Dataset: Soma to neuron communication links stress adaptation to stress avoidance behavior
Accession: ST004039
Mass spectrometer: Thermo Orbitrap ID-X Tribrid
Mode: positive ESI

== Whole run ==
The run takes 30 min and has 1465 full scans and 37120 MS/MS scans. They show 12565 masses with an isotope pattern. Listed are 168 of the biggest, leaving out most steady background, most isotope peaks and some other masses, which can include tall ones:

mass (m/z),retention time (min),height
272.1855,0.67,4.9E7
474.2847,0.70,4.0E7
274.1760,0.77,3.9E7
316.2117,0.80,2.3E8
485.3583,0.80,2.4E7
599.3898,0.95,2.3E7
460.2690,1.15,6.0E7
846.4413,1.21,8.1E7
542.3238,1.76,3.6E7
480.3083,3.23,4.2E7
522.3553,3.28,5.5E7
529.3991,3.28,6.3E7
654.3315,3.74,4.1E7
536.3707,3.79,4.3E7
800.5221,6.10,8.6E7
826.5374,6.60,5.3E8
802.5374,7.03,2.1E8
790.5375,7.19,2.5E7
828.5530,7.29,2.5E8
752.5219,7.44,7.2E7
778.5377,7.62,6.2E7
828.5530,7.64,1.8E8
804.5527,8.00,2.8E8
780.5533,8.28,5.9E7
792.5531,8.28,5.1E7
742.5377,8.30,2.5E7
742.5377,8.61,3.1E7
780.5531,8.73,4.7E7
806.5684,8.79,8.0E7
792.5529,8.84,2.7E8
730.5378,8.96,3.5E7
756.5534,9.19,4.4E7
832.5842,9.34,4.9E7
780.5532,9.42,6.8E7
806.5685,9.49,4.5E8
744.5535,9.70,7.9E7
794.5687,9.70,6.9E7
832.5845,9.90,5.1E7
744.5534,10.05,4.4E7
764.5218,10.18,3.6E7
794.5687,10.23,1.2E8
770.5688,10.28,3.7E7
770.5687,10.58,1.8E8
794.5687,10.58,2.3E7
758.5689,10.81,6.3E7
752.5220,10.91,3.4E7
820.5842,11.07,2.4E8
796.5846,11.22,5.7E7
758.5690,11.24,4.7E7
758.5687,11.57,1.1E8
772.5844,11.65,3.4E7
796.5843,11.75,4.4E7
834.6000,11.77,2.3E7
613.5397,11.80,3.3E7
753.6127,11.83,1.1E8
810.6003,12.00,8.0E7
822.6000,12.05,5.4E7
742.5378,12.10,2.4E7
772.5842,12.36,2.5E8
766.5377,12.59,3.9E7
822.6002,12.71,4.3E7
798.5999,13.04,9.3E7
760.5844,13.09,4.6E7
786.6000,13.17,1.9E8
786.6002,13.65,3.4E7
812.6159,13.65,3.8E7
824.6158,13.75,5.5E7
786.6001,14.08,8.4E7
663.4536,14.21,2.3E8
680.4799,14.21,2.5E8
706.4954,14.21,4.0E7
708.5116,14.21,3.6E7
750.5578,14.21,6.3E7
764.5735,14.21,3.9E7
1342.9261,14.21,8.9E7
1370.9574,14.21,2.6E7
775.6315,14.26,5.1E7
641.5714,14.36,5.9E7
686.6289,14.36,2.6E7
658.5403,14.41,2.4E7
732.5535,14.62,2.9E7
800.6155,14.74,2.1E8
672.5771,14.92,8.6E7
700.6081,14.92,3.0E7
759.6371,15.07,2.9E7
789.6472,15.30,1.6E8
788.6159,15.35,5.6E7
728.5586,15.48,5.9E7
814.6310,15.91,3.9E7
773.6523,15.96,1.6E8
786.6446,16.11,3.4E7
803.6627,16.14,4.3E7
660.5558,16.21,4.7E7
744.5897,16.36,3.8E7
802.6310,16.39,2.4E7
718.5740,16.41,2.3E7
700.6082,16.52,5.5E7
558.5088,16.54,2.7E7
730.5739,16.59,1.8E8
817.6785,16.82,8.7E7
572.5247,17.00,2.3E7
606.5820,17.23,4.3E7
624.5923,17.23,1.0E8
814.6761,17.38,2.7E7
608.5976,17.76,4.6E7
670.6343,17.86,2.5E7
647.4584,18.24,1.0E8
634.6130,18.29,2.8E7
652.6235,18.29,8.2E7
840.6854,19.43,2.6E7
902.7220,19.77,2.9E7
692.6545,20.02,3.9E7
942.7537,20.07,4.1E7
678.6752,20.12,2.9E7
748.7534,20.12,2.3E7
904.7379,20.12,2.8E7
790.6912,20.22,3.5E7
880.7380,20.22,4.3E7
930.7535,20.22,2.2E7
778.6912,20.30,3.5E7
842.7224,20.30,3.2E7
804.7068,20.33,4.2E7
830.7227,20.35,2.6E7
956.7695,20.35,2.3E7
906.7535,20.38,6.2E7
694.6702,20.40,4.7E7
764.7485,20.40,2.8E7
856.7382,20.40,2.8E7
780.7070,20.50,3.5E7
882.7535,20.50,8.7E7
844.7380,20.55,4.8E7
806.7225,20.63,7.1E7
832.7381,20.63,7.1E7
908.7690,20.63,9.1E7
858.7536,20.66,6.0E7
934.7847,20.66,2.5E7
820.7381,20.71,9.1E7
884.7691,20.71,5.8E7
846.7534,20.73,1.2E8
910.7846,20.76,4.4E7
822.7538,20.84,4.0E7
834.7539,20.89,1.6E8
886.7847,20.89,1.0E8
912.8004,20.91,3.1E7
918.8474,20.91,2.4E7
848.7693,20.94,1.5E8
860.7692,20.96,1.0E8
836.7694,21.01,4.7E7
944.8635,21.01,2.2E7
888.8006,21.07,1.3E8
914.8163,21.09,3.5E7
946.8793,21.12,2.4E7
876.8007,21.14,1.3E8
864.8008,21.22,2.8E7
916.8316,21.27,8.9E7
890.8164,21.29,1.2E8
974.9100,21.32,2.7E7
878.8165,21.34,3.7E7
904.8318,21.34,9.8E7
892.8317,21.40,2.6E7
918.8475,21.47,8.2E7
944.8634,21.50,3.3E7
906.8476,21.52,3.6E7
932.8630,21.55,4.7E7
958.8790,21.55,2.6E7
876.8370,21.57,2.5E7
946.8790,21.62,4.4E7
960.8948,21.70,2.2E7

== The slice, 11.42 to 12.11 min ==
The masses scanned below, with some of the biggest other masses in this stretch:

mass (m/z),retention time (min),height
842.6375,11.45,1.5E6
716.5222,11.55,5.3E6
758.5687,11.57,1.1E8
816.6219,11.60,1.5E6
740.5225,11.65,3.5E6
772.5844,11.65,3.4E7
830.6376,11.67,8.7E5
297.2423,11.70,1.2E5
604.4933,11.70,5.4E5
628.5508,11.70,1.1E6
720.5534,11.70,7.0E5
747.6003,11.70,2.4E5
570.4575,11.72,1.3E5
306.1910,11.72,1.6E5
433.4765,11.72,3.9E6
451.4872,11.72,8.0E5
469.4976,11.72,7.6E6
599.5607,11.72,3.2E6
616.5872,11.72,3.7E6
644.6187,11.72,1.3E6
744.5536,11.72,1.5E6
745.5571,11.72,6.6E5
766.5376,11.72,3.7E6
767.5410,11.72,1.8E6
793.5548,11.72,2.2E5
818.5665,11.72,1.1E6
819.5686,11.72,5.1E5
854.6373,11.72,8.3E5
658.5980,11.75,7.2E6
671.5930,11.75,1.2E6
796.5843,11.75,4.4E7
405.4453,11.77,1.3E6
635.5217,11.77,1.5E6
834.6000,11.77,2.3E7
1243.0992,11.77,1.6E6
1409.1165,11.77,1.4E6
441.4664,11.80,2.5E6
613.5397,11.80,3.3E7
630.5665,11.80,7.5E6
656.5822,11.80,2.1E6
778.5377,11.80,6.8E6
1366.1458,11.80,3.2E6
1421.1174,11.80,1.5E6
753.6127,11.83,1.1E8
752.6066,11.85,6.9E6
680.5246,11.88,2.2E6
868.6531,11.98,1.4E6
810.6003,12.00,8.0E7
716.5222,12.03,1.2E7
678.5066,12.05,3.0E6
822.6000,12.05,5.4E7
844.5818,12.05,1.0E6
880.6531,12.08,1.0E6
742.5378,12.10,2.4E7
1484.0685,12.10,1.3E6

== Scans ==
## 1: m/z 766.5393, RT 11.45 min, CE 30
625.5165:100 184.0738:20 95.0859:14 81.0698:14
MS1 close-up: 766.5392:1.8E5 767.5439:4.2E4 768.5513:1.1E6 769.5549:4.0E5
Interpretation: Ion formula C43H77NO8P+; adduct and structure open. Class: Glycerophospholipids.
Annotated peaks: m/z 81.0698 C6H9+; m/z 95.0859 C7H11+; m/z 184.0738 C5H15NO4P+; m/z 625.5165 C41H69O4+

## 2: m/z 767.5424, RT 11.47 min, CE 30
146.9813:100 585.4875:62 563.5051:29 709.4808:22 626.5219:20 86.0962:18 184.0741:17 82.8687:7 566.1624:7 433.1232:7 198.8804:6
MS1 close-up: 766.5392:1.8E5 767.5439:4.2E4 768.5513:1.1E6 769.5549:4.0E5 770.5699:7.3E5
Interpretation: Tentative composition C43H77NO8P+. The selected precursor is its M+1 isotope peak.

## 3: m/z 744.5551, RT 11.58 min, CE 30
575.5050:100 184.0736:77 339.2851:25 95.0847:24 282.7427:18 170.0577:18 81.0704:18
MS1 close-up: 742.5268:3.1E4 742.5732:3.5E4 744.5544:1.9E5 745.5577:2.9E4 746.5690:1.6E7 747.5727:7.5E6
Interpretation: Ion formula C41H79NO8P+; adduct and structure open. Class: Glycerophospholipids.
Annotated peaks: m/z 81.0704 C6H9+; m/z 95.0847 C7H11+; m/z 170.0577 C4H13NO4P+; m/z 184.0736 C5H15NO4P+; m/z 575.5050 C40H65NO+•

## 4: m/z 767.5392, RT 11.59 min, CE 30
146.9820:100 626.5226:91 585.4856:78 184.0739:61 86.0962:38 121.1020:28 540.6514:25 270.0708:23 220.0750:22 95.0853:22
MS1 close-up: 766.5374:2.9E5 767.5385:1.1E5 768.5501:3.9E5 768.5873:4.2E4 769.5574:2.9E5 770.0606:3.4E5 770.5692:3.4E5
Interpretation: Tentative composition C43H77NO8P+. The selected precursor is its M+1 isotope peak.

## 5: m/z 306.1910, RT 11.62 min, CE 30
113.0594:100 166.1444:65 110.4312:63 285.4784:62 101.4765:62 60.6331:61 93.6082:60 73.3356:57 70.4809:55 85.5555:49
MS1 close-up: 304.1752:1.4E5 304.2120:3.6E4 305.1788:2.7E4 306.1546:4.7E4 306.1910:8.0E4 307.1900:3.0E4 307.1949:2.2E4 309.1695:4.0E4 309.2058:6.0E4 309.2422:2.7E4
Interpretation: Tentative composition C14H28NO6+. This scan alone may not settle the call. Much of the strong signal is not assigned to this ion.

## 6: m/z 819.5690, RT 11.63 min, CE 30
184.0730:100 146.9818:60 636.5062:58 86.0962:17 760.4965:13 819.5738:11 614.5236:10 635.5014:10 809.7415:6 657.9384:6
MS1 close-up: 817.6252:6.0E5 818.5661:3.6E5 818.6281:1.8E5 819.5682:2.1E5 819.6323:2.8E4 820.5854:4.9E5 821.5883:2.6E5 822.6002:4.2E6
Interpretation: Tentative composition C45H82NNaO8P+. The selected precursor is its M+1 isotope peak.

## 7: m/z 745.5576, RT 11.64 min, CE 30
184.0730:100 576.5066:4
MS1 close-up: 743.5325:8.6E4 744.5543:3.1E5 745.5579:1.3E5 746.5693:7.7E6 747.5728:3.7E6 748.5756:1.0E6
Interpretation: [M+H]+ of C41H78NO8P; a weak lead is CCCCCCC=CCCCCCCCC(=O)OCC(COP(=O)(O)OCCN(C)C)OC(=O)CCCCCCCCC=CCCCCCCC or something close to it. Class: Glycerophospholipids. The selected precursor is its M+1 isotope peak.

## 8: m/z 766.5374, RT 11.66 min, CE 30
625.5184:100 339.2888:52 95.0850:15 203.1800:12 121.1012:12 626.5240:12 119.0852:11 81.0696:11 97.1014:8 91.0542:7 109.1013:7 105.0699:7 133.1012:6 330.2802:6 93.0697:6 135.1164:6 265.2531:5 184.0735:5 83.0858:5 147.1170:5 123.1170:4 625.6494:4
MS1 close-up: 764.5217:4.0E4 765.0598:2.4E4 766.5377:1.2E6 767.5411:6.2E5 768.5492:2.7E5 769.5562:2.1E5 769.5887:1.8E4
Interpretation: Level 3: PE 38:5 | C43H76NO8P | [M+H]+.
Annotated peaks: m/z 81.0696 C6H9+; m/z 83.0858 C6H11+; m/z 91.0542 C7H7+; m/z 93.0697 C7H9+; m/z 95.0850 C7H11+; m/z 97.1014 C7H13+; m/z 105.0699 C8H9+; m/z 109.1013 C8H13+; m/z 119.0852 C9H11+; m/z 121.1012 C9H13+; m/z 123.1170 C9H15+; m/z 133.1012 C10H13+; m/z 135.1164 C10H15+; m/z 147.1170 C11H15+; m/z 339.2888 C21H39O3+; m/z 625.5184 C41H69O4+

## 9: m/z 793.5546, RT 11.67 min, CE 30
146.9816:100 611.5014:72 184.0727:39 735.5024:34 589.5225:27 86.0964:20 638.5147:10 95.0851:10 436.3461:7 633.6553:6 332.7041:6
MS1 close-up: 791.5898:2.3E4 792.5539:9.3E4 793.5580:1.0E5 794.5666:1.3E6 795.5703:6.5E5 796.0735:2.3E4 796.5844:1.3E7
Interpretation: Tentative composition C45H79NO8P+. The selected precursor is its M+1 isotope peak.

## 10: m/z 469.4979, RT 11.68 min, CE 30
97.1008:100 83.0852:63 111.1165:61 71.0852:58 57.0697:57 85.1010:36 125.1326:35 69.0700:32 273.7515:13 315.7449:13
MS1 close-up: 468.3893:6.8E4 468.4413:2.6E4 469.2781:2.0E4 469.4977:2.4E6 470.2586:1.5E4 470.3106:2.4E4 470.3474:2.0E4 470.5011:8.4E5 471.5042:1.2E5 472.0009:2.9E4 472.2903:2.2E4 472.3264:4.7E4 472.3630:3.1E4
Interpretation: Ion C31H65O2+, likely [M+H]+ of C31H64O2; structure open. Class: Fatty Acyls.
Annotated peaks: m/z 57.0697 C4H9+; m/z 69.0700 C5H9+; m/z 71.0852 C5H11+; m/z 83.0852 C6H11+; m/z 85.1010 C6H13+; m/z 97.1008 C7H13+; m/z 111.1165 C8H15+; m/z 125.1326 C9H17+
Possible structures for C31H64O2 [M+H]+ (probability): 8% hentriacontane-1,16-diol, CCCCCCCCCCCCCCCC(O)CCCCCCCCCCCCCCCO; 7% OCCCCCCCCCCCCCCCCCCCCCCCCCCCCCCCO (in silico); 85% not listed

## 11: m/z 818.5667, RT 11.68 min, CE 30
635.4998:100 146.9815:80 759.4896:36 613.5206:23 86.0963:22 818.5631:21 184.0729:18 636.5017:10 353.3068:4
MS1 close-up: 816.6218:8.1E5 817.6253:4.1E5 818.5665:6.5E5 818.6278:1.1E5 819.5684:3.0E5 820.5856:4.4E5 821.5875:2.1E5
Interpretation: Tentative composition C45H82NNaO8P+. Class: Glycerophospholipids.
Annotated peaks: m/z 86.0963 C5H12N+; m/z 146.9815 C2H5NaO4P+; m/z 613.5206 C43H67NO+•; m/z 759.4896 C42H73NaO8P+ loss of C3H9N; m/z 818.5631 C45H82NNaO8P+ precursor

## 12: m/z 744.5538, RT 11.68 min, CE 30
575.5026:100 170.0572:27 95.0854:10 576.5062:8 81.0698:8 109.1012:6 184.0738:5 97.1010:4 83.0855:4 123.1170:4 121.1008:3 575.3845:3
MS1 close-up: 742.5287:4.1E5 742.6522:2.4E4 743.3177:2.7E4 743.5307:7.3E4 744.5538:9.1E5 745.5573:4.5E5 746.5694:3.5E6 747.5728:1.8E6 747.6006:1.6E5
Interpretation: Ion C41H79NO8P+, likely [M+H]+ of C41H78NO8P; structure open. Class: Glycerophospholipids.
Annotated peaks: m/z 81.0698 C6H9+; m/z 95.0854 C7H11+; m/z 109.1012 C8H13+; m/z 170.0572 C4H13NO4P+; m/z 184.0738 C5H15NO4P+; m/z 575.5026 C37H67O4+
Possible structures for C41H78NO8P [M+H]+ (probability): 19% CCCCCC=CCC=CCCCCCCCC(=O)OC(COC(=O)CCCCCCCCCCCCCCC)COP(=O)(O)OCCN(C)C; 18% CCCCCC=CCC=CCCCCCCCC(=O)OCC(COP(=O)(O)OCCN(C)C)OC(=O)CCCCCCCCCCCCCCC; 5% CCCCC=CCCCCCCCC(=O)OCC(COP(=O)(O)OCCN(C)C)OC(=O)CCCCCCCCCC=CCCCCCCCC; 58% not listed

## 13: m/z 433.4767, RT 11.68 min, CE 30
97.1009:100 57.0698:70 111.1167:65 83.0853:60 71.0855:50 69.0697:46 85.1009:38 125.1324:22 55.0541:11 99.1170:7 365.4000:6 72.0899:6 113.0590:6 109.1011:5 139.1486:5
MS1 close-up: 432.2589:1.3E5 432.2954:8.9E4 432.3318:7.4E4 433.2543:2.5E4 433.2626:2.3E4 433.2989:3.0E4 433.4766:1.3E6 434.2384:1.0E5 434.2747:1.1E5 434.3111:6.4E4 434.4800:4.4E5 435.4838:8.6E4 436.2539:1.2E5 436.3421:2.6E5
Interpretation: Comes out with scan 10, and together they fit one molecule, C31H64O2, as [M+H]+ there and [M+H-2H2O]+ here. The ion is then C31H61+.
Annotated peaks: m/z 55.0541 C4H7+; m/z 57.0698 C4H9+; m/z 69.0697 C5H9+; m/z 71.0855 C5H11+; m/z 83.0853 C6H11+; m/z 85.1009 C6H13+; m/z 97.1009 C7H13+; m/z 99.1170 C7H15+; m/z 109.1011 C8H13+; m/z 111.1167 C8H15+; m/z 125.1324 C9H17+; m/z 139.1486 C10H19+

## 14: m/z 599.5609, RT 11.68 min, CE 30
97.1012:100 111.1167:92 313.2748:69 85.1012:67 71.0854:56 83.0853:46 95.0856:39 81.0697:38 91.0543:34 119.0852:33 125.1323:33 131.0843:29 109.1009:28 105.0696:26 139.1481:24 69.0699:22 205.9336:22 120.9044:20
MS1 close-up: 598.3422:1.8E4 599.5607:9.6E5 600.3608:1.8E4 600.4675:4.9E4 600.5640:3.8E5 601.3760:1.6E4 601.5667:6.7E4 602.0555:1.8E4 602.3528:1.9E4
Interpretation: Ion C37H75O5+, likely [M+H]+ of C37H74O5; structure open.
Annotated peaks: m/z 69.0699 C5H9+; m/z 71.0854 C5H11+; m/z 81.0697 C6H9+; m/z 83.0853 C6H11+; m/z 85.1012 C6H13+; m/z 91.0543 C7H7+; m/z 95.0856 C7H11+; m/z 97.1012 C7H13+; m/z 105.0696 C8H9+; m/z 109.1009 C8H13+; m/z 111.1167 C8H15+; m/z 119.0852 C9H11+; m/z 125.1323 C9H17+; m/z 131.0843 C10H11+; m/z 139.1481 C10H19+

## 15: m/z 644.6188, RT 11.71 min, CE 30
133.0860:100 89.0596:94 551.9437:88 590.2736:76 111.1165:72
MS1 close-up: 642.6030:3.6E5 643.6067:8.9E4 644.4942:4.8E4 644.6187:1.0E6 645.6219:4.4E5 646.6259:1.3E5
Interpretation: Tentative composition C39H82NO5+.
Annotated peaks: m/z 111.1165 C8H15+
Possible structures for C39H78O5 [M+NH4]+ (probability): 12% 2-[2-(2-pentadecoxyethoxy)ethoxy]ethyl octadecanoate, CCCCCCCCCCCCCCCCCC(=O)OCCOCCOCCOCCCCCCCCCCCCCCC; 88% not listed

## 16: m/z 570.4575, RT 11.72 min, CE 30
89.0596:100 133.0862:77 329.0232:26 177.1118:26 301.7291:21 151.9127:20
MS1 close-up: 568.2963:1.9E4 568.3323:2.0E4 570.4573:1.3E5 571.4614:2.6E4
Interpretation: Ion C29H64NO9+, likely [M+NH4]+ of C29H60O9; structure open. Class: Organooxygen compounds.
Annotated peaks: m/z 89.0596 C4H9O2+; m/z 133.0862 C6H13O3+; m/z 177.1118 C8H17O4+
Possible structures for C29H60O9 [M+NH4]+ (probability): 26% CCCCCCCCCCCC(C)OCCOCCOCCOCCOCCOCCOCCOCCO; 14% CCCCCCCCCCCCCOCCOCCOCCOCCOCCOCCOCCOCCO; 4% CCCCCCCCCCC(CC)OCCOCCOCCOCCOCCOCCOCCOCCO (in silico); 3% CCCCCCC(CCCCCC)OCCOCCOCCOCCOCCOCCOCCOCCO (in silico); 53% not listed

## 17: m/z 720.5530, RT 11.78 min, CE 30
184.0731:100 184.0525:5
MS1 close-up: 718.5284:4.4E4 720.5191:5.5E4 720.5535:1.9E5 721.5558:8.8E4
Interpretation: Ion C39H79NO8P+, likely [M+H]+ of C39H78NO8P; structure open. Class: Glycerophospholipids.
Annotated peaks: m/z 184.0731 C5H15NO4P+

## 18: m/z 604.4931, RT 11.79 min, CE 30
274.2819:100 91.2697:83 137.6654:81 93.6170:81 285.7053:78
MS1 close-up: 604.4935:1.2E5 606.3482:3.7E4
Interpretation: Ion formula C37H66NO5+; adduct and structure open. This scan alone may not settle the call. Much of the strong signal is not assigned to this ion.

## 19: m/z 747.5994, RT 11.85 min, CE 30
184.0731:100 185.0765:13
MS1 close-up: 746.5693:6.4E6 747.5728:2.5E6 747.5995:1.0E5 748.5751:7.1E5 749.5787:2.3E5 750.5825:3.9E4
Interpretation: Ion C41H84N2O7P+, likely [M+H]+ of C41H83N2O7P; structure open. The spectrum may be mixed.
Annotated peaks: m/z 184.0731 C5H15NO4P+

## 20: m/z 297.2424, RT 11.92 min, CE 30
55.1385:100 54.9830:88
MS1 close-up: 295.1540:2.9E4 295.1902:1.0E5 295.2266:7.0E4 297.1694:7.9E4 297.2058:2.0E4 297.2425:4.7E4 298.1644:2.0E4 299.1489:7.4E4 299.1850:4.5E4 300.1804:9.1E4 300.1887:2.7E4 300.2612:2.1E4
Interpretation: Tentative composition C18H33O3+. This scan alone may not settle the call. Much of the strong signal is not assigned to this ion. The spectrum may be mixed.

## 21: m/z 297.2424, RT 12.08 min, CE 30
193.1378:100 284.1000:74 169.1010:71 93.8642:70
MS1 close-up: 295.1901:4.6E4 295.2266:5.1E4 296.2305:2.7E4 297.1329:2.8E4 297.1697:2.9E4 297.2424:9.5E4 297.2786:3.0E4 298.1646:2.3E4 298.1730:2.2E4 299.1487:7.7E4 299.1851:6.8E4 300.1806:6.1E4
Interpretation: Tentative composition C18H33O3+. Much of the strong signal is not assigned to this ion.

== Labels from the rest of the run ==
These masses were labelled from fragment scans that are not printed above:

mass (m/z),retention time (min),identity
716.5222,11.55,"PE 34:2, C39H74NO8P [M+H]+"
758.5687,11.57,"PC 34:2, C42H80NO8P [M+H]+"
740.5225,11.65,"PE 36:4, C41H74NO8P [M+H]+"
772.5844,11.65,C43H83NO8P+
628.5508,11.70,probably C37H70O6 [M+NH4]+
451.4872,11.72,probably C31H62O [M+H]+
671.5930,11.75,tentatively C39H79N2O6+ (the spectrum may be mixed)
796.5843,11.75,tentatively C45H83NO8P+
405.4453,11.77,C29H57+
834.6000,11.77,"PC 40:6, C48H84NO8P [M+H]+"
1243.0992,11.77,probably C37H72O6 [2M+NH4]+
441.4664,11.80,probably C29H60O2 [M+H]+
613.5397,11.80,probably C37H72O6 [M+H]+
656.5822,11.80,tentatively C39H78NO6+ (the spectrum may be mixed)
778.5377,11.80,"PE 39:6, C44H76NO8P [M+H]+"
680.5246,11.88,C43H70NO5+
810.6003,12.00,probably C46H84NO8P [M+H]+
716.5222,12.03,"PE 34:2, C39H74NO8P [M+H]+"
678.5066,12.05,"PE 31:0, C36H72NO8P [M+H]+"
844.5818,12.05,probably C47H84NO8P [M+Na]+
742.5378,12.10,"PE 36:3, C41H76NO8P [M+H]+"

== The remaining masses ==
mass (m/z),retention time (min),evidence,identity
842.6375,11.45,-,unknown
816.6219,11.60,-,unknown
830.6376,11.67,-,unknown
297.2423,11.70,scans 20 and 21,tentatively C18H33O3+ (the spectrum may be mixed)
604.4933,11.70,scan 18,probably C37H66NO5+ (the spectrum may be mixed)
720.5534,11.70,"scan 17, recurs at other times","probably C39H78NO8P [M+H]+ (perhaps background, or a peak's tail)"
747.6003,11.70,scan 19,probably C41H83N2O7P [M+H]+ (the spectrum may be mixed)
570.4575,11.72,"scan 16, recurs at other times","probably C29H60O9 [M+NH4]+ (perhaps background, or a peak's tail)"
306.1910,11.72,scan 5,tentatively C14H28NO6+ (the spectrum may be mixed)
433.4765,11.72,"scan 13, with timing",probably [M+H-2H2O]+ of the molecule that gives 469.4976 (C31H64O2)
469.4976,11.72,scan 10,probably C31H64O2 [M+H]+
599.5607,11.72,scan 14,probably C37H74O5 [M+H]+
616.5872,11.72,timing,probably [M+NH4]+ of the molecule that gives 599.5607 (C37H74O5)
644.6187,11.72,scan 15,tentatively C39H82NO5+
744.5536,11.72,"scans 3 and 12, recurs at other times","probably C41H78NO8P [M+H]+ (perhaps background, or a peak's tail)"
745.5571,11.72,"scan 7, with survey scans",probably an isotope peak of 744.5536
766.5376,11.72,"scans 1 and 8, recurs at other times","PE 38:5, C43H76NO8P [M+H]+ (perhaps background, or a peak's tail)"
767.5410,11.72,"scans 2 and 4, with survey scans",probably an isotope peak of 766.5376
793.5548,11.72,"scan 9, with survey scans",probably an isotope peak of 792.5519
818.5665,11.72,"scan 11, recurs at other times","tentatively C45H82NNaO8P+ (perhaps background, or a peak's tail)"
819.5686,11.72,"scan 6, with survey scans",probably an isotope peak of 818.5665
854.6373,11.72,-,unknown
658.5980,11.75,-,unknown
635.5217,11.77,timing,probably [M+Na]+ of the molecule that gives 613.5397 (C37H72O6)
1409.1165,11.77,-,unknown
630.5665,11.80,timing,probably [M+NH4]+ of the molecule that gives 613.5397 (C37H72O6)
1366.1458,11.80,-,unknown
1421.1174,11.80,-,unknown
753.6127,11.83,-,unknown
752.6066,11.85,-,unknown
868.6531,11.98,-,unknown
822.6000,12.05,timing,probably [M+H]+ of the molecule that gives 844.5818 (C47H84NO8P)
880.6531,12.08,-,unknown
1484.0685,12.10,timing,probably [2M+H]+ of the molecule that gives 742.5378 (PE 36:3)

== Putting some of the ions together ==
- At 11.72 min, 2 masses probably come from one molecule, C31H64O2: 469.4976 [M+H]+ and 433.4765 [M+H-2H2O]+.
- At 11.72 min, 2 masses probably come from one molecule, C37H74O5: 599.5607 [M+H]+ and 616.5872 [M+NH4]+.
- At 11.80 min, 3 masses probably come from one molecule, C37H72O6: 613.5397 [M+H]+, 635.5217 [M+Na]+ and 630.5665 [M+NH4]+.
- At 12.05 min, 2 masses probably come from one molecule, C47H84NO8P: 844.5818 [M+Na]+ and 822.6000 [M+H]+.
- At 12.10 min, 2 masses probably come from one molecule, PE 36:3 (C41H76NO8P): 742.5378 [M+H]+ and 1484.0685 [2M+H]+.